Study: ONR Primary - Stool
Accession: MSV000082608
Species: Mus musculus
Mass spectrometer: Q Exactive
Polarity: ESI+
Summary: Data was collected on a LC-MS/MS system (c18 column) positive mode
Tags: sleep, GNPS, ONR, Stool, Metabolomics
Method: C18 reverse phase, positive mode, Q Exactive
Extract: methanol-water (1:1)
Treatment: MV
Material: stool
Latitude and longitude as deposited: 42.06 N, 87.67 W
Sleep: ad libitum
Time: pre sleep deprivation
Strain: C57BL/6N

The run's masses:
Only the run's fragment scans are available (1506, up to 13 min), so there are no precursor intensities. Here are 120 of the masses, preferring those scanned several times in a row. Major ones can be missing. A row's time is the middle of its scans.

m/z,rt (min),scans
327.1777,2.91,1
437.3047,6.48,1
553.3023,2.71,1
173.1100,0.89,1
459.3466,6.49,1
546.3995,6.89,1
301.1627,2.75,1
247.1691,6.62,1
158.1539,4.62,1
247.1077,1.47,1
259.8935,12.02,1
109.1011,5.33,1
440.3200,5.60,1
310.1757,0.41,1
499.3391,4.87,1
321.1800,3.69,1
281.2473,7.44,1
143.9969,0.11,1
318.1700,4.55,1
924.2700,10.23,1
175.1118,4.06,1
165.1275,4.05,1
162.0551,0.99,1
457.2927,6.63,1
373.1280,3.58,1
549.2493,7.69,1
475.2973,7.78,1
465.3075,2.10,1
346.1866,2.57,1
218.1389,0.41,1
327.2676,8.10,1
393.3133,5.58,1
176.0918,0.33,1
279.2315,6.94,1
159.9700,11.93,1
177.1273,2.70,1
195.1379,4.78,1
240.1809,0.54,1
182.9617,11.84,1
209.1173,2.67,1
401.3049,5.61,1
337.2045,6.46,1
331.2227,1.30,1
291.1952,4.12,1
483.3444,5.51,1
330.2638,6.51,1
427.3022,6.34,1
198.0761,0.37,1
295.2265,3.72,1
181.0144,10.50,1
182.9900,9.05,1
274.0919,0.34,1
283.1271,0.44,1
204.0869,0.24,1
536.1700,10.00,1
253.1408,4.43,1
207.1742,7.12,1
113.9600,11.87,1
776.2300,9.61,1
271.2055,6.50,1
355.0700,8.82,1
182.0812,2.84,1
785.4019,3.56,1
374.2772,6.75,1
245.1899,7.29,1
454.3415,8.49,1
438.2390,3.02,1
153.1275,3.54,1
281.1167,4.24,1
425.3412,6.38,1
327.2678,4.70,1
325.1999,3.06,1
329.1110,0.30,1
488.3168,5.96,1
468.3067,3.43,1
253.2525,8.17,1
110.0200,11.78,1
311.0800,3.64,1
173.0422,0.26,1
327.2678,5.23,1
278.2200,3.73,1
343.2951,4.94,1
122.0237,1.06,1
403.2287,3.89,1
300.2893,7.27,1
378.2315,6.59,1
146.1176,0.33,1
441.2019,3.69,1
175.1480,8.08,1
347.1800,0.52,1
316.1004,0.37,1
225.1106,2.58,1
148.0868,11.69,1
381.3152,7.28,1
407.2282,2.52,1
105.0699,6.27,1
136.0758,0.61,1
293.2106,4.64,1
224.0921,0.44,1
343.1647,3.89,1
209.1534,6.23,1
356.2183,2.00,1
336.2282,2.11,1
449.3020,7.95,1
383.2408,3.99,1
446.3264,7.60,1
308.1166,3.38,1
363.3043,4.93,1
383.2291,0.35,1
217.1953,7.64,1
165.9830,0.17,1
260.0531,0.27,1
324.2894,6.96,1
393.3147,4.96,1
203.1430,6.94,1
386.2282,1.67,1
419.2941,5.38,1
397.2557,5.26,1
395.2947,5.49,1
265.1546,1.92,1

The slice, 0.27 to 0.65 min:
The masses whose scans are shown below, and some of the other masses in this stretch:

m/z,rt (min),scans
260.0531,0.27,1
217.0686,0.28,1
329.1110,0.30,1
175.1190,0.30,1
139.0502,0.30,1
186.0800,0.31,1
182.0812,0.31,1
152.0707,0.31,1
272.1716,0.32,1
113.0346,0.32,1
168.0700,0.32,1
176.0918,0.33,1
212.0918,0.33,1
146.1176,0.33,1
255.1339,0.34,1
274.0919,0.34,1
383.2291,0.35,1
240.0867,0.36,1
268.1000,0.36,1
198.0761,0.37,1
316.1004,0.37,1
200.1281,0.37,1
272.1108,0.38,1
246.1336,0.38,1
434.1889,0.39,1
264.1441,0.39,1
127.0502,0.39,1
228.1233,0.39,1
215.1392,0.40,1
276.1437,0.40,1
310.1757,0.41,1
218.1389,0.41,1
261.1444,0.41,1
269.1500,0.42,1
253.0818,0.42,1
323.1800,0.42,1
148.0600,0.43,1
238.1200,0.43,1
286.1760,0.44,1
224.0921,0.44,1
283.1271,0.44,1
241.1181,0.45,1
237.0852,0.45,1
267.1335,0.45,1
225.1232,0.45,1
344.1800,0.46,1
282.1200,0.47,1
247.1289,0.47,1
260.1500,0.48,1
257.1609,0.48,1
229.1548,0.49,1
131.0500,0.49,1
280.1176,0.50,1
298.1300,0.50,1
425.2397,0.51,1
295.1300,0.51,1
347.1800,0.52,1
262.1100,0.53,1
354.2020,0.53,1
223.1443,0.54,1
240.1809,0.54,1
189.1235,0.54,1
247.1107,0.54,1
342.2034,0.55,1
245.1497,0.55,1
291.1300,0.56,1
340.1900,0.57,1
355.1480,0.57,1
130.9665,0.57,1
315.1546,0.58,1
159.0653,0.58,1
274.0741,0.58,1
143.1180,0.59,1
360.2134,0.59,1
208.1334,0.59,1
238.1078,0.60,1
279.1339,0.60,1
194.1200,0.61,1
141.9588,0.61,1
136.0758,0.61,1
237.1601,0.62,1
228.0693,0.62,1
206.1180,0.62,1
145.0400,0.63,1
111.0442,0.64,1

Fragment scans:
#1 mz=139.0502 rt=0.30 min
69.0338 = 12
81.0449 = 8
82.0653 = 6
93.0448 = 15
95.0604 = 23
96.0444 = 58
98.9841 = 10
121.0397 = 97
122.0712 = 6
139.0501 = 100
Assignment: The ion is C6H7N2O2+.
Peaks:
- 69.0338 C4H5O+ loss of C2H2N2O
- 81.0449 C4H5N2+ loss of C2H2O2
- 93.0448 C5H5N2+ loss of CH2O2
- 95.0604 C5H7N2+ loss of CO2
- 96.0444 C5H6NO+ loss of HNCO
- 121.0397 C6H5N2O+ loss of H2O
- 139.0501 precursor

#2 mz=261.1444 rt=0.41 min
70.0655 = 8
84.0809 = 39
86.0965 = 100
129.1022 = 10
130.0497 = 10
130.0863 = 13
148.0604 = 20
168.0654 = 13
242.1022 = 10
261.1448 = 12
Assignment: [M+H]+ of C11H20N2O5. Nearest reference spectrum Leu-Glu, CC(C)CC(N)C(=O)NC(CCC(=O)O)C(=O)O; the fit is partial, so an isomer is as likely. Class: Carboxylic acids and derivatives.
Peaks:
- 70.0655 C4H8N+
- 84.0809 C5H10N+
- 86.0965 C5H12N+
- 129.1022 C6H13N2O+
- 130.0497 C5H8NO3+
- 130.0863 C6H12NO2+
- 148.0604 C5H10NO4+
- 261.1448 precursor

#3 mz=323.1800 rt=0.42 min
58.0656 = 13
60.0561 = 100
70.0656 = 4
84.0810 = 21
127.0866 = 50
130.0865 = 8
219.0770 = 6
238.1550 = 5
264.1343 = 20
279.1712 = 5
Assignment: Fragments with one fitting formula: 130.0865 C6H12NO2+, 127.0866 C6H11N2O+, 84.0810 C5H10N+, 58.0656 C3H8N+. Possible markers: 84.0810 (lysine or pipecolate immonium).

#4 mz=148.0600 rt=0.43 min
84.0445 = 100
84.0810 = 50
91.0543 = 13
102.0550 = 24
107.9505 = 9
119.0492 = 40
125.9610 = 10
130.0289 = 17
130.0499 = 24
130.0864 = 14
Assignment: Tentatively glutamic acid, NC(CCC(=O)O)C(=O)O (C5H9NO4, [M+H]+). A better scan would help confirm this.
Candidates for C5H9NO4 [M+H]+, with the chance of each:
- glutamic acid, NC(CCC(=O)O)C(=O)O: 0.51
- 4-Hydroxyglutamate semialdehyde, NC(CC(O)C=O)C(=O)O: 0.04
- threo-beta-Methylaspartic acid, CC(C(=O)O)C(N)C(=O)O: 0.04
- not listed: 0.41
Peaks:
- 84.0445 C4H6NO+ loss of CH2O2 + H2O
- 102.0550 C4H8NO2+ loss of CH2O2
- 130.0499 C5H8NO3+ loss of H2O

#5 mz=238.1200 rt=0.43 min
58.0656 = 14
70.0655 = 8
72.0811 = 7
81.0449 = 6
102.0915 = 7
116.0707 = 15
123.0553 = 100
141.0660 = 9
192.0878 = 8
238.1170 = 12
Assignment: Fragments with one fitting formula: 141.0660 C6H9N2O2+, 123.0553 C6H7N2O+, 116.0707 C5H10NO2+, 102.0915 C5H12NO+, 81.0449 C4H5N2+, 72.0811 C4H10N+, 70.0655 C4H8N+, 58.0656 C3H8N+.

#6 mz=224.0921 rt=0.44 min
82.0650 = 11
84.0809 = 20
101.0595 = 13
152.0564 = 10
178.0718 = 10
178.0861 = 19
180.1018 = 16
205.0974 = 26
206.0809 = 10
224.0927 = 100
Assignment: The ion is C11H14NO4+.
Candidates for C11H13NO4 [M+H]+, with the chance of each:
- CC1(C(=O)O)NCCc2cc(O)c(O)cc21: 0.12
- not listed: 0.88
Peaks:
- 82.0650 C5H8N+
- 84.0809 C5H10N+
- 101.0595 C5H9O2+
- 178.0861 C10H12NO2+ loss of CH2O2
- 180.1018 C10H14NO2+ loss of CO2
- 206.0809 C11H12NO3+ loss of H2O
- 224.0927 precursor

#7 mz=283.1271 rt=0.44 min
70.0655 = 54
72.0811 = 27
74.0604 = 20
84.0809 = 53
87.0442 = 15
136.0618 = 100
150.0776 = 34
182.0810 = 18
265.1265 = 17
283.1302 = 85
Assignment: Elutes with scan 2, and the two masses fit one molecule, C11H20N2O5, as [M+H]+ there and [M+Na]+ here. From this scan alone: Tentative composition C13H19N2O5+. A better scan would help confirm this.
Peaks:
- 70.0655 C4H8N+
- 72.0811 C4H10N+
- 74.0604 C3H8NO+
- 84.0809 C5H10N+
- 87.0442 C4H7O2+
- 182.0810 C9H12NO3+
- 283.1302 precursor

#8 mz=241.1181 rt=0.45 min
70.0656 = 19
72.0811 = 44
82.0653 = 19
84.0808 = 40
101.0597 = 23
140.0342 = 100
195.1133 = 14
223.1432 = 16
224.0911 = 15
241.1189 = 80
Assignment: The ion is C11H17N2O4+.
Peaks:
- 70.0656 C4H8N+
- 72.0811 C4H10N+
- 82.0653 C5H8N+
- 84.0808 C5H10N+
- 101.0597 C5H9O2+
- 140.0342 C6H6NO3+
- 195.1133 C10H15N2O2+ loss of CH2O2
- 224.0911 C11H14NO4+ loss of NH3
- 241.1189 precursor

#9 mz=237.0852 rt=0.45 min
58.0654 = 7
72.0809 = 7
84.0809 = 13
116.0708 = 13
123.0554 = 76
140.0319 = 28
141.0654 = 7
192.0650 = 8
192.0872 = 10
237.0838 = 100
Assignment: Tentative composition C9H14N2NaO4+.
Peaks:
- 58.0654 C3H8N+
- 72.0809 C4H10N+
- 84.0809 C5H10N+
- 116.0708 C5H10NO2+
- 123.0554 C6H7N2O+
- 140.0319 C4H7NNaO3+ loss of C5H7NO
- 141.0654 C6H9N2O2+ loss of C3H5NaO2
- 237.0838 precursor

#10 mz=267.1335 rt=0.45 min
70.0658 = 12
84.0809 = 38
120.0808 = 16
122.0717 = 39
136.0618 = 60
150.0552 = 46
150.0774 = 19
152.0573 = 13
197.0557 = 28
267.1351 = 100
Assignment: C13H19N2O4+; most likely C13H18N2O4 as [M+H]+. No structure assigned. A better scan would help confirm this.
Peaks:
- 70.0658 C4H8N+
- 84.0809 C5H10N+
- 120.0808 C8H10N+
- 122.0717 C8H10O+•
- 150.0552 C8H8NO2+
- 197.0557 C8H9N2O4+ loss of C5H10
- 267.1351 precursor

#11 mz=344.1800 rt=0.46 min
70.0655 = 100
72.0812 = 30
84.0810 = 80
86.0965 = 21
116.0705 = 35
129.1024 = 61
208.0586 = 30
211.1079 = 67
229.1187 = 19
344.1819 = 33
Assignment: C15H26N3O6+; most likely C15H25N3O6 as [M+H]+. No structure assigned.
Peaks:
- 70.0655 C4H8N+
- 72.0812 C4H10N+
- 84.0810 C5H10N+
- 86.0965 C5H12N+
- 116.0705 C5H10NO2+
- 129.1024 C6H13N2O+
- 211.1079 C10H15N2O3+
- 229.1187 C10H17N2O4+
- 344.1819 precursor

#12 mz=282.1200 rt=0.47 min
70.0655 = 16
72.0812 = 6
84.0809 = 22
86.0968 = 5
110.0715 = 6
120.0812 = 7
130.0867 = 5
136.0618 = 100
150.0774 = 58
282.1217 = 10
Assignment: Tentative composition C11H16N5O4+.
Peaks:
- 70.0655 C4H8N+
- 72.0812 C4H10N+
- 84.0809 C5H10N+
- 86.0968 C5H12N+
- 110.0715 C5H8N3+
- 120.0812 C8H10N+
- 130.0867 C6H12NO2+
- 136.0618 C5H6N5+
- 150.0774 C6H8N5+
- 282.1217 precursor

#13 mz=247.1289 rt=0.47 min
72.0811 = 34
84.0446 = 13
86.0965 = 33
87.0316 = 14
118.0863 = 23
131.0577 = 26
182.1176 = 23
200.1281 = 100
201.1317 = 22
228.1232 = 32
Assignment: C10H19N2O5+; most likely C10H18N2O5 as [M+H]+. No structure assigned.

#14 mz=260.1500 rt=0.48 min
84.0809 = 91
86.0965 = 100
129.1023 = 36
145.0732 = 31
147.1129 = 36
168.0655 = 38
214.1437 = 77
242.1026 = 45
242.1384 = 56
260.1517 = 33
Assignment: Tentative composition C12H22NO5+.
Peaks:
- 84.0809 C5H10N+
- 86.0965 C5H12N+
- 214.1437 C11H20NO3+ loss of CH2O2
- 242.1384 C12H20NO4+ loss of H2O
- 260.1517 precursor

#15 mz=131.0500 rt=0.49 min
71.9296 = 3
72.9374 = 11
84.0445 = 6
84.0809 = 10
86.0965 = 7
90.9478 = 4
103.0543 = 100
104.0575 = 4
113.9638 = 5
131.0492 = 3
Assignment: Neutral losses: CO to 103.0543. Fragments with one fitting formula: 103.0543 C8H7+, 84.0809 C5H10N+.

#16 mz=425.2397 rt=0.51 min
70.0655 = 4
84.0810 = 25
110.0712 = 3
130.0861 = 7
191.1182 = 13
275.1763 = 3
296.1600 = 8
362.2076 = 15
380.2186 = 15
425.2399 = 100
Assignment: Tentative composition C20H33N4O6+. Class: Carboxylic acids and derivatives. A better scan would help confirm this.
Peaks:
- 70.0655 C4H8N+
- 84.0810 C5H10N+
- 110.0712 C5H8N3+
- 130.0861 C6H12NO2+
- 191.1182 C11H15N2O+
- 275.1763 C16H23N2O2+
- 296.1600 C14H22N3O4+
- 362.2076 C19H28N3O4+ loss of CH5NO2
- 380.2186 C19H30N3O5+ loss of CH3NO
- 425.2399 precursor

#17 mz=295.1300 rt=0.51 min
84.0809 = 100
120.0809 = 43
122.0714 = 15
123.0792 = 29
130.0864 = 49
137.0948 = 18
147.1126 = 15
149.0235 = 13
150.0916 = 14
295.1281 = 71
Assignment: C14H19N2O5+; most likely C14H18N2O5 as [M+H]+. No structure assigned.
Peaks:
- 84.0809 C5H10N+
- 120.0809 C8H10N+
- 130.0864 C6H12NO2+
- 147.1126 C6H15N2O2+
- 149.0235 C8H5O3+
- 150.0916 C9H12NO+
- 295.1281 precursor

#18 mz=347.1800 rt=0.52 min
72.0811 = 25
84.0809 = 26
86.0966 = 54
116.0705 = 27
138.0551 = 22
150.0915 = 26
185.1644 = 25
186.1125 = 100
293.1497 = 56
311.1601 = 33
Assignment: C15H27N2O7+; most likely C15H26N2O7 as [M+H]+. No structure assigned. Class: Carboxylic acids and derivatives.
Peaks:
- 72.0811 C4H10N+
- 84.0809 C5H10N+
- 86.0966 C5H12N+
- 116.0705 C5H10NO2+
- 138.0551 C7H8NO2+
- 150.0915 C9H12NO+
- 185.1644 C10H21N2O+
- 186.1125 C9H16NO3+
- 293.1497 C15H21N2O4+ loss of 3 H2O
- 311.1601 C15H23N2O5+ loss of 2 H2O

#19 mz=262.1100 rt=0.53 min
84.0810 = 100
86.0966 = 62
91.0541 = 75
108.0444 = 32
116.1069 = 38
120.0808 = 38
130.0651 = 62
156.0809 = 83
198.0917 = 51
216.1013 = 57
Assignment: Tentative formulas, best first: C14H17ClN3+, score 0.60; C11H20NO4S+, score 0.39. Top candidate: [M+H]+ of C14H16ClN3. If C14H17ClN3+: peaks explained: 156.0809 C11H10N+, 130.0651 C9H8N+, 120.0808 C8H10N+, 91.0541 C7H7+, 86.0966 C5H12N+, 84.0810 C5H10N+.

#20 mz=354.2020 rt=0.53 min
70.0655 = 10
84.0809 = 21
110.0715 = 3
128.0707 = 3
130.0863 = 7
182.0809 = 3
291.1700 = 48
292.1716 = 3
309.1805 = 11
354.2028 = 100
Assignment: Tentative composition C17H28N3O5+. This ion alone may not settle the call.
Peaks:
- 70.0655 C4H8N+
- 84.0809 C5H10N+
- 110.0715 C5H8N3+
- 128.0707 C6H10NO2+
- 130.0863 C6H12NO2+
- 182.0809 C9H12NO3+
- 291.1700 C16H23N2O3+ loss of CH5NO2
- 309.1805 C16H25N2O4+ loss of CH3NO
- 354.2028 precursor

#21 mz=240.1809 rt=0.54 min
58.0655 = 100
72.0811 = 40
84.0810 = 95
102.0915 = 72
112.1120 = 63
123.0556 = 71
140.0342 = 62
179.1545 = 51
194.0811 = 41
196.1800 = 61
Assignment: Fragments with one fitting formula: 123.0556 C6H7N2O+. Tentative formulas, best first: C11H22N5O+, score 0.13.

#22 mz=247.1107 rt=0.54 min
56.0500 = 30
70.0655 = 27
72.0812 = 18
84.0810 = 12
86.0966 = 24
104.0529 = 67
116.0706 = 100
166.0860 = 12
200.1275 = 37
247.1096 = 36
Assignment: Likely Methionylproline, CSCCC(N)C(=O)N1CCCC1C(=O)O or a close isomer (C10H18N2O3S, [M+H]+). Class: Carboxylic acids and derivatives.
Peaks:
- 56.0500 C3H6N+
- 70.0655 C4H8N+
- 72.0812 C4H10N+
- 84.0810 C5H10N+
- 86.0966 C5H12N+
- 104.0529 C4H10NS+
- 116.0706 C5H10NO2+
- 166.0860 C9H12NO2+
- 200.1275 C10H18NO3+ loss of HNS
- 247.1096 precursor

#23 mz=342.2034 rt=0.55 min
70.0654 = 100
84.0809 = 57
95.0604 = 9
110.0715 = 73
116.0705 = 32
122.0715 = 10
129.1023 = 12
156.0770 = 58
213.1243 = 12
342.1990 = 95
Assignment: Fragments with one fitting formula: 129.1023 C6H13N2O+, 122.0715 C6H8N3+, 116.0705 C5H10NO2+, 95.0604 C5H7N2+, 84.0809 C5H10N+, 70.0654 C4H8N+. Possible markers: 84.0809 (lysine or pipecolate immonium), 70.0654 (proline immonium). Tentative formulas, best first: C16H28N3O5+, score 0.12.

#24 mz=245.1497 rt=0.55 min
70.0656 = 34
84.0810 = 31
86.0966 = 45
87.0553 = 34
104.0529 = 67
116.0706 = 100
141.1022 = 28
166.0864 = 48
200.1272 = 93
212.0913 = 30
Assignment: C11H21N2O4+; most likely C11H20N2O4 as [M+H]+. No structure assigned. Class: Carboxylic acids and derivatives.
Peaks:
- 70.0656 C4H8N+
- 84.0810 C5H10N+
- 86.0966 C5H12N+
- 87.0553 C3H7N2O+
- 116.0706 C5H10NO2+
- 141.1022 C7H13N2O+
- 166.0864 C9H12NO2+

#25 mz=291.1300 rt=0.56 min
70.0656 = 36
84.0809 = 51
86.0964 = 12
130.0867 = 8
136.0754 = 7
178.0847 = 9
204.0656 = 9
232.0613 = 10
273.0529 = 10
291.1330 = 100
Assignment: Fragments with one fitting formula: 130.0867 C6H12NO2+, 86.0964 C5H12N+, 84.0809 C5H10N+, 70.0656 C4H8N+. Possible markers: 86.0964 (leucine or isoleucine immonium), 84.0809 (lysine or pipecolate immonium), 70.0656 (proline immonium). Tentative formulas, best first: C10H19N4O6+, score 0.14.

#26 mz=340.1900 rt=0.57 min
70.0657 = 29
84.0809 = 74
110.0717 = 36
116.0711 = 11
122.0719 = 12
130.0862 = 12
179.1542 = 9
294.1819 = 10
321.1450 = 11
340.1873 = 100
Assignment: Fragments with one fitting formula: 130.0862 C6H12NO2+, 116.0711 C5H10NO2+, 84.0809 C5H10N+, 70.0657 C4H8N+. Possible markers: 84.0809 (lysine or pipecolate immonium), 70.0657 (proline immonium).

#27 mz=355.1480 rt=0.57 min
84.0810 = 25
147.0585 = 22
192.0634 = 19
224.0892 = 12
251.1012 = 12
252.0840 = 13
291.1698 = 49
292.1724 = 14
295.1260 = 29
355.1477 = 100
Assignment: Neutral losses: C2H4O2 to 295.1260. Fragments with one fitting formula: 84.0810 C5H10N+. Possible markers: 84.0810 (lysine or pipecolate immonium).

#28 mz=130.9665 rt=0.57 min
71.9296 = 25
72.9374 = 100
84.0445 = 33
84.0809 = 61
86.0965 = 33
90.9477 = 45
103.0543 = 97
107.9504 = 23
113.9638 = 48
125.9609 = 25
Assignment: Reads as iron adduct ion (FeC2H5NO2+).

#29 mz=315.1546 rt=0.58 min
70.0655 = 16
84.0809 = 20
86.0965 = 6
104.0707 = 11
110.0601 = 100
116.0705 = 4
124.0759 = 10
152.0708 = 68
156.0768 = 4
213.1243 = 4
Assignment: Tentative composition C14H23N2O6+. This ion alone may not settle the call.
Peaks:
- 70.0655 C4H8N+
- 84.0809 C5H10N+
- 86.0965 C5H12N+
- 104.0707 C4H10NO2+
- 110.0601 C6H8NO+
- 116.0705 C5H10NO2+
- 124.0759 C7H10NO+
- 152.0708 C8H10NO2+

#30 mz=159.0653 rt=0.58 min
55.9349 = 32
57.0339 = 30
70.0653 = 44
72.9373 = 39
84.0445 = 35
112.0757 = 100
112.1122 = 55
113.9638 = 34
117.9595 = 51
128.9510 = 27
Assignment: Fragments with one fitting formula: 84.0445 C4H6NO+, 57.0339 C3H5O+. Possible markers: 84.0445 (glutamate or glutamine fragment).

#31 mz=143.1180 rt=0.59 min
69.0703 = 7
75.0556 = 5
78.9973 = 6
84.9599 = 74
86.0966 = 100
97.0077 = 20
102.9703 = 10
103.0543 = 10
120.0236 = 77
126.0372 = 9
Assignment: C7H15N2O+; most likely C7H14N2O as [M+H]+. No structure assigned. Much of the strong signal is not assigned to this ion.

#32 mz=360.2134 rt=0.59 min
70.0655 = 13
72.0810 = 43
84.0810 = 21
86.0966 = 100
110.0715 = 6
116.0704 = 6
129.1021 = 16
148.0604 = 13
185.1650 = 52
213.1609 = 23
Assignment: C16H30N3O6+; most likely C16H29N3O6 as [M+H]+. No structure assigned. Class: Polypeptides.
Candidates for C16H29N3O6 [M+H]+, with the chance of each:
- Val-Ile-Glu, CCC(C)C(NC(=O)C(N)C(C)C)C(=O)NC(CCC(=O)O)C(=O)O: 0.06
- Leu-Val-Glu, CC(C)CC(N)C(=O)NC(C(=O)NC(CCC(=O)O)C(=O)O)C(C)C: 0.04
- Ile-Val-Glu, CCC(C)C(N)C(=O)NC(C(=O)NC(CCC(=O)O)C(=O)O)C(C)C: 0.04
- not listed: 0.86
Peaks:
- 70.0655 C4H8N+
- 72.0810 C4H10N+
- 84.0810 C5H10N+
- 86.0966 C5H12N+
- 110.0715 C5H8N3+
- 116.0704 C5H10NO2+
- 129.1021 C6H13N2O+
- 148.0604 C5H10NO4+
- 185.1650 C10H21N2O+

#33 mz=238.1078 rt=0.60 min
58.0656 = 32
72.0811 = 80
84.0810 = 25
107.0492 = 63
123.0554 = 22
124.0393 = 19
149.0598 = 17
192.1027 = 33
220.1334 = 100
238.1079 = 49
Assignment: C12H16NO4+; most likely C12H15NO4 as [M+H]+. No structure assigned. Class: Carboxylic acids and derivatives.
Peaks:
- 58.0656 C3H8N+
- 72.0811 C4H10N+
- 84.0810 C5H10N+
- 107.0492 C7H7O+
- 124.0393 C6H6NO2+
- 149.0598 C9H9O2+ loss of C3H7NO2
- 192.1027 C11H14NO2+ loss of CH2O2
- 238.1079 precursor

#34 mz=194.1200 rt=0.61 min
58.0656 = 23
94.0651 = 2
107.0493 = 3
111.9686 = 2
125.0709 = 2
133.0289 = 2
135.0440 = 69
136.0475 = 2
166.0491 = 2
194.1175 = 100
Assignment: C11H16NO2+; most likely C11H15NO2 as [M+H]+. No structure assigned.
Candidates for C11H15NO2 [M+H]+, with the chance of each:
- Butyl 4-aminobenzoate, CCCCOC(=O)c1ccc(N)cc1: 0.20
- pentyl pyridine-4-carboxylate, CCCCCOC(=O)c1ccncc1: 0.04
- not listed: 0.76
Peaks:
- 58.0656 C3H8N+
- 135.0440 C8H7O2+ loss of C3H9N
- 194.1175 precursor

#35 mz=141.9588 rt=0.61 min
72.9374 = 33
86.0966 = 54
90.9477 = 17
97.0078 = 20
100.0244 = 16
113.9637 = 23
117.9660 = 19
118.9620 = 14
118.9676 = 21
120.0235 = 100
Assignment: Reads as iron adduct ion (FeC3H4NO2+).

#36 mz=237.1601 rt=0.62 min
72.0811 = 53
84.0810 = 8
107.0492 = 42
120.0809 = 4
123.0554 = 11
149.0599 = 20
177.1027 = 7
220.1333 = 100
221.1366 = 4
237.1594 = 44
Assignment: Tentatively N-(4-aminobutyl)-3-(4-hydroxyphenyl)propanimidic acid, NCCCCNC(=O)CCc1ccc(O)cc1 (C13H20N2O2, [M+H]+).
Candidates for C13H20N2O2 [M+H]+, with the chance of each:
- N-(4-aminobutyl)-3-(4-hydroxyphenyl)propanimidic acid, NCCCCNC(=O)CCc1ccc(O)cc1: 0.63
- N-(4-aminobutyl)-3-(2-hydroxyphenyl)propanamide, NCCCCNC(=O)CCc1ccccc1O: 0.04
- not listed: 0.33
Peaks:
- 72.0811 C4H10N+
- 84.0810 C5H10N+
- 107.0492 C7H7O+
- 123.0554 C6H7N2O+
- 149.0599 C9H9O2+ loss of C4H12N2
- 177.1027 C10H13N2O+ loss of C3H8O
- 220.1333 C13H18NO2+ loss of NH3
- 237.1594 precursor

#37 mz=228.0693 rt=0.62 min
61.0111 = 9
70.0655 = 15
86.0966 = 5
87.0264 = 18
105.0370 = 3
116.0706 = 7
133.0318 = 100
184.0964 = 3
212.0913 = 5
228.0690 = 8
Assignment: Tentative composition C10H14NO3S+.
Candidates for C10H14NO3S [M]+, with the chance of each:
- CSCCC(C(=O)O)[n+]1cccc(O)c1 (in silico): 0.17
- not listed: 0.83
Peaks:
- 61.0111 C2H5S+
- 70.0655 C4H8N+
- 87.0264 C4H7S+
- 116.0706 C5H10NO2+
- 133.0318 C5H9O2S+ loss of C5H5NO
- 228.0690 precursor

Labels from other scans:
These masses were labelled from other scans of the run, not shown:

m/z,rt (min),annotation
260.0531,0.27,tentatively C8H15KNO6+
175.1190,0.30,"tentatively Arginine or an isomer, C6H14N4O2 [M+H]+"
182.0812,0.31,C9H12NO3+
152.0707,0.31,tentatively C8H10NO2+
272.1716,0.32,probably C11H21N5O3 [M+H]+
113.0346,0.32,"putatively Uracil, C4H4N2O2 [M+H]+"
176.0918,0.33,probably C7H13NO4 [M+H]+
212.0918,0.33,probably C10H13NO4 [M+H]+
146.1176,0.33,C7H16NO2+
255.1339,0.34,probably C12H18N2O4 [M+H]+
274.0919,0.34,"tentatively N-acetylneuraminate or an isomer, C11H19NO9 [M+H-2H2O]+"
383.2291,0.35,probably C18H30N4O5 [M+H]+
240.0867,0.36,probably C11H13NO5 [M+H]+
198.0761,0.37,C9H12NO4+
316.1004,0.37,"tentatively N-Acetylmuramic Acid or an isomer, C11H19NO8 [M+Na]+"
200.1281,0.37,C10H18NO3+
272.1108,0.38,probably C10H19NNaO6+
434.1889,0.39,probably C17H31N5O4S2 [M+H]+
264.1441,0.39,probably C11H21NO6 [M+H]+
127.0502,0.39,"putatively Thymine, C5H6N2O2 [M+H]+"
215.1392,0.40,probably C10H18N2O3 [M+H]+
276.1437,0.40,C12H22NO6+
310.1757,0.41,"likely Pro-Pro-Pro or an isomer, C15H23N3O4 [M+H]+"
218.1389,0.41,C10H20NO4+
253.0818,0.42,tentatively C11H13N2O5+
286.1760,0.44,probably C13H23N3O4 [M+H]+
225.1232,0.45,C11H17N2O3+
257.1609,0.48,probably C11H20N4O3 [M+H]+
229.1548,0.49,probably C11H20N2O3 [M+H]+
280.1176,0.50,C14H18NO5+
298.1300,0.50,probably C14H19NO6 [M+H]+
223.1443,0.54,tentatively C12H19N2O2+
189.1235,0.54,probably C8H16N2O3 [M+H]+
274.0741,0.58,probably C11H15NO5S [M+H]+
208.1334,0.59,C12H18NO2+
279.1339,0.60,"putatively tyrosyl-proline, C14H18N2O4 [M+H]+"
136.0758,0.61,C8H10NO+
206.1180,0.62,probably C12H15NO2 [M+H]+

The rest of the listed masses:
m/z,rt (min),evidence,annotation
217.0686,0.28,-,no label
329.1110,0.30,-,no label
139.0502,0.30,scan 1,C6H7N2O2+
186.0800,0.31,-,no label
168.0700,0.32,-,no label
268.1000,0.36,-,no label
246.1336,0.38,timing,probably [M+H-H2O]+ of the molecule that gives 264.1441 (C11H21NO6)
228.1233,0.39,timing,probably [M+H-2H2O]+ of the molecule that gives 264.1441 (C11H21NO6)
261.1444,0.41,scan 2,"tentatively Leu-Glu or an isomer, C11H20N2O5 [M+H]+"
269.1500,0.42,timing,probably [M+H-NH3]+ of the molecule that gives 286.1760 (C13H23N3O4)
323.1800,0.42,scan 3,no label
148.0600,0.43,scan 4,"tentatively glutamic acid, C5H9NO4 [M+H]+"
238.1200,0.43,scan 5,no label
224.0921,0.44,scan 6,C11H14NO4+
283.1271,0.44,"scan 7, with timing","tentatively C13H19N2O5+, though it may just be [M+Na]+ of the molecule that gives 261.1444 (tentatively Leu-Glu or an isomer)"
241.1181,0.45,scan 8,C11H17N2O4+
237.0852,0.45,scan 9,tentatively C9H14N2NaO4+
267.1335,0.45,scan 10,probably C13H18N2O4 [M+H]+
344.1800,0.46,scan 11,probably C15H25N3O6 [M+H]+
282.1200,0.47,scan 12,tentatively C11H16N5O4+
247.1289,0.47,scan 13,probably C10H18N2O5 [M+H]+
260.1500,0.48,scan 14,tentatively C12H22NO5+
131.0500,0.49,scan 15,no label
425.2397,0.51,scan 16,tentatively C20H33N4O6+
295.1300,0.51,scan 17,probably C14H18N2O5 [M+H]+
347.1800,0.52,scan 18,probably C15H26N2O7 [M+H]+
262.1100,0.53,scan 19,no label
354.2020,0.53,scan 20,tentatively C17H28N3O5+
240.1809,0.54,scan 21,no label
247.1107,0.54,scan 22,"likely Methionylproline or an isomer, C10H18N2O3S [M+H]+"
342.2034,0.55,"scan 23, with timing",probably [M+H-H2O]+ of the molecule that gives 360.2134 (C16H29N3O6)
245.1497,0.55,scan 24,probably C11H20N2O4 [M+H]+
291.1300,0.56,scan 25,no label
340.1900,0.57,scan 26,no label
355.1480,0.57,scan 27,no label
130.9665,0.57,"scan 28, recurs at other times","probably an iron adduct ion (perhaps background, or a peak's tail)"
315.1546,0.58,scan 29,tentatively C14H23N2O6+
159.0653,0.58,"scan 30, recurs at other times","no label (perhaps background, or a peak's tail)"
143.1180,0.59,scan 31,probably C7H14N2O [M+H]+ (the spectrum may be mixed)
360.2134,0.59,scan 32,probably C16H29N3O6 [M+H]+
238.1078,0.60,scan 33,probably C12H15NO4 [M+H]+
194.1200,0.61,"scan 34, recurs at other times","probably C11H15NO2 [M+H]+ (perhaps background, or a peak's tail)"
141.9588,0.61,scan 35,probably an iron adduct ion
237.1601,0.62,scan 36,"tentatively N-(4-aminobutyl)-3-(4-hydroxyphenyl)propanimidic acid, C13H20N2O2 [M+H]+"
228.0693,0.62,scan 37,tentatively C10H14NO3S+
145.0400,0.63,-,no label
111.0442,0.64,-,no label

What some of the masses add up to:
- At 0.39 min, 3 masses probably come from one molecule, C11H21NO6: 264.1441 [M+H]+, 246.1336 [M+H-H2O]+ and 228.1233 [M+H-2H2O]+.
- At 0.44 min, 2 masses probably come from one molecule, C13H23N3O4: 286.1760 [M+H]+ and 269.1500 [M+H-NH3]+.
- At 0.59 min, 2 masses probably come from one molecule, C16H29N3O6: 360.2134 [M+H]+ and 342.2034 [M+H-H2O]+.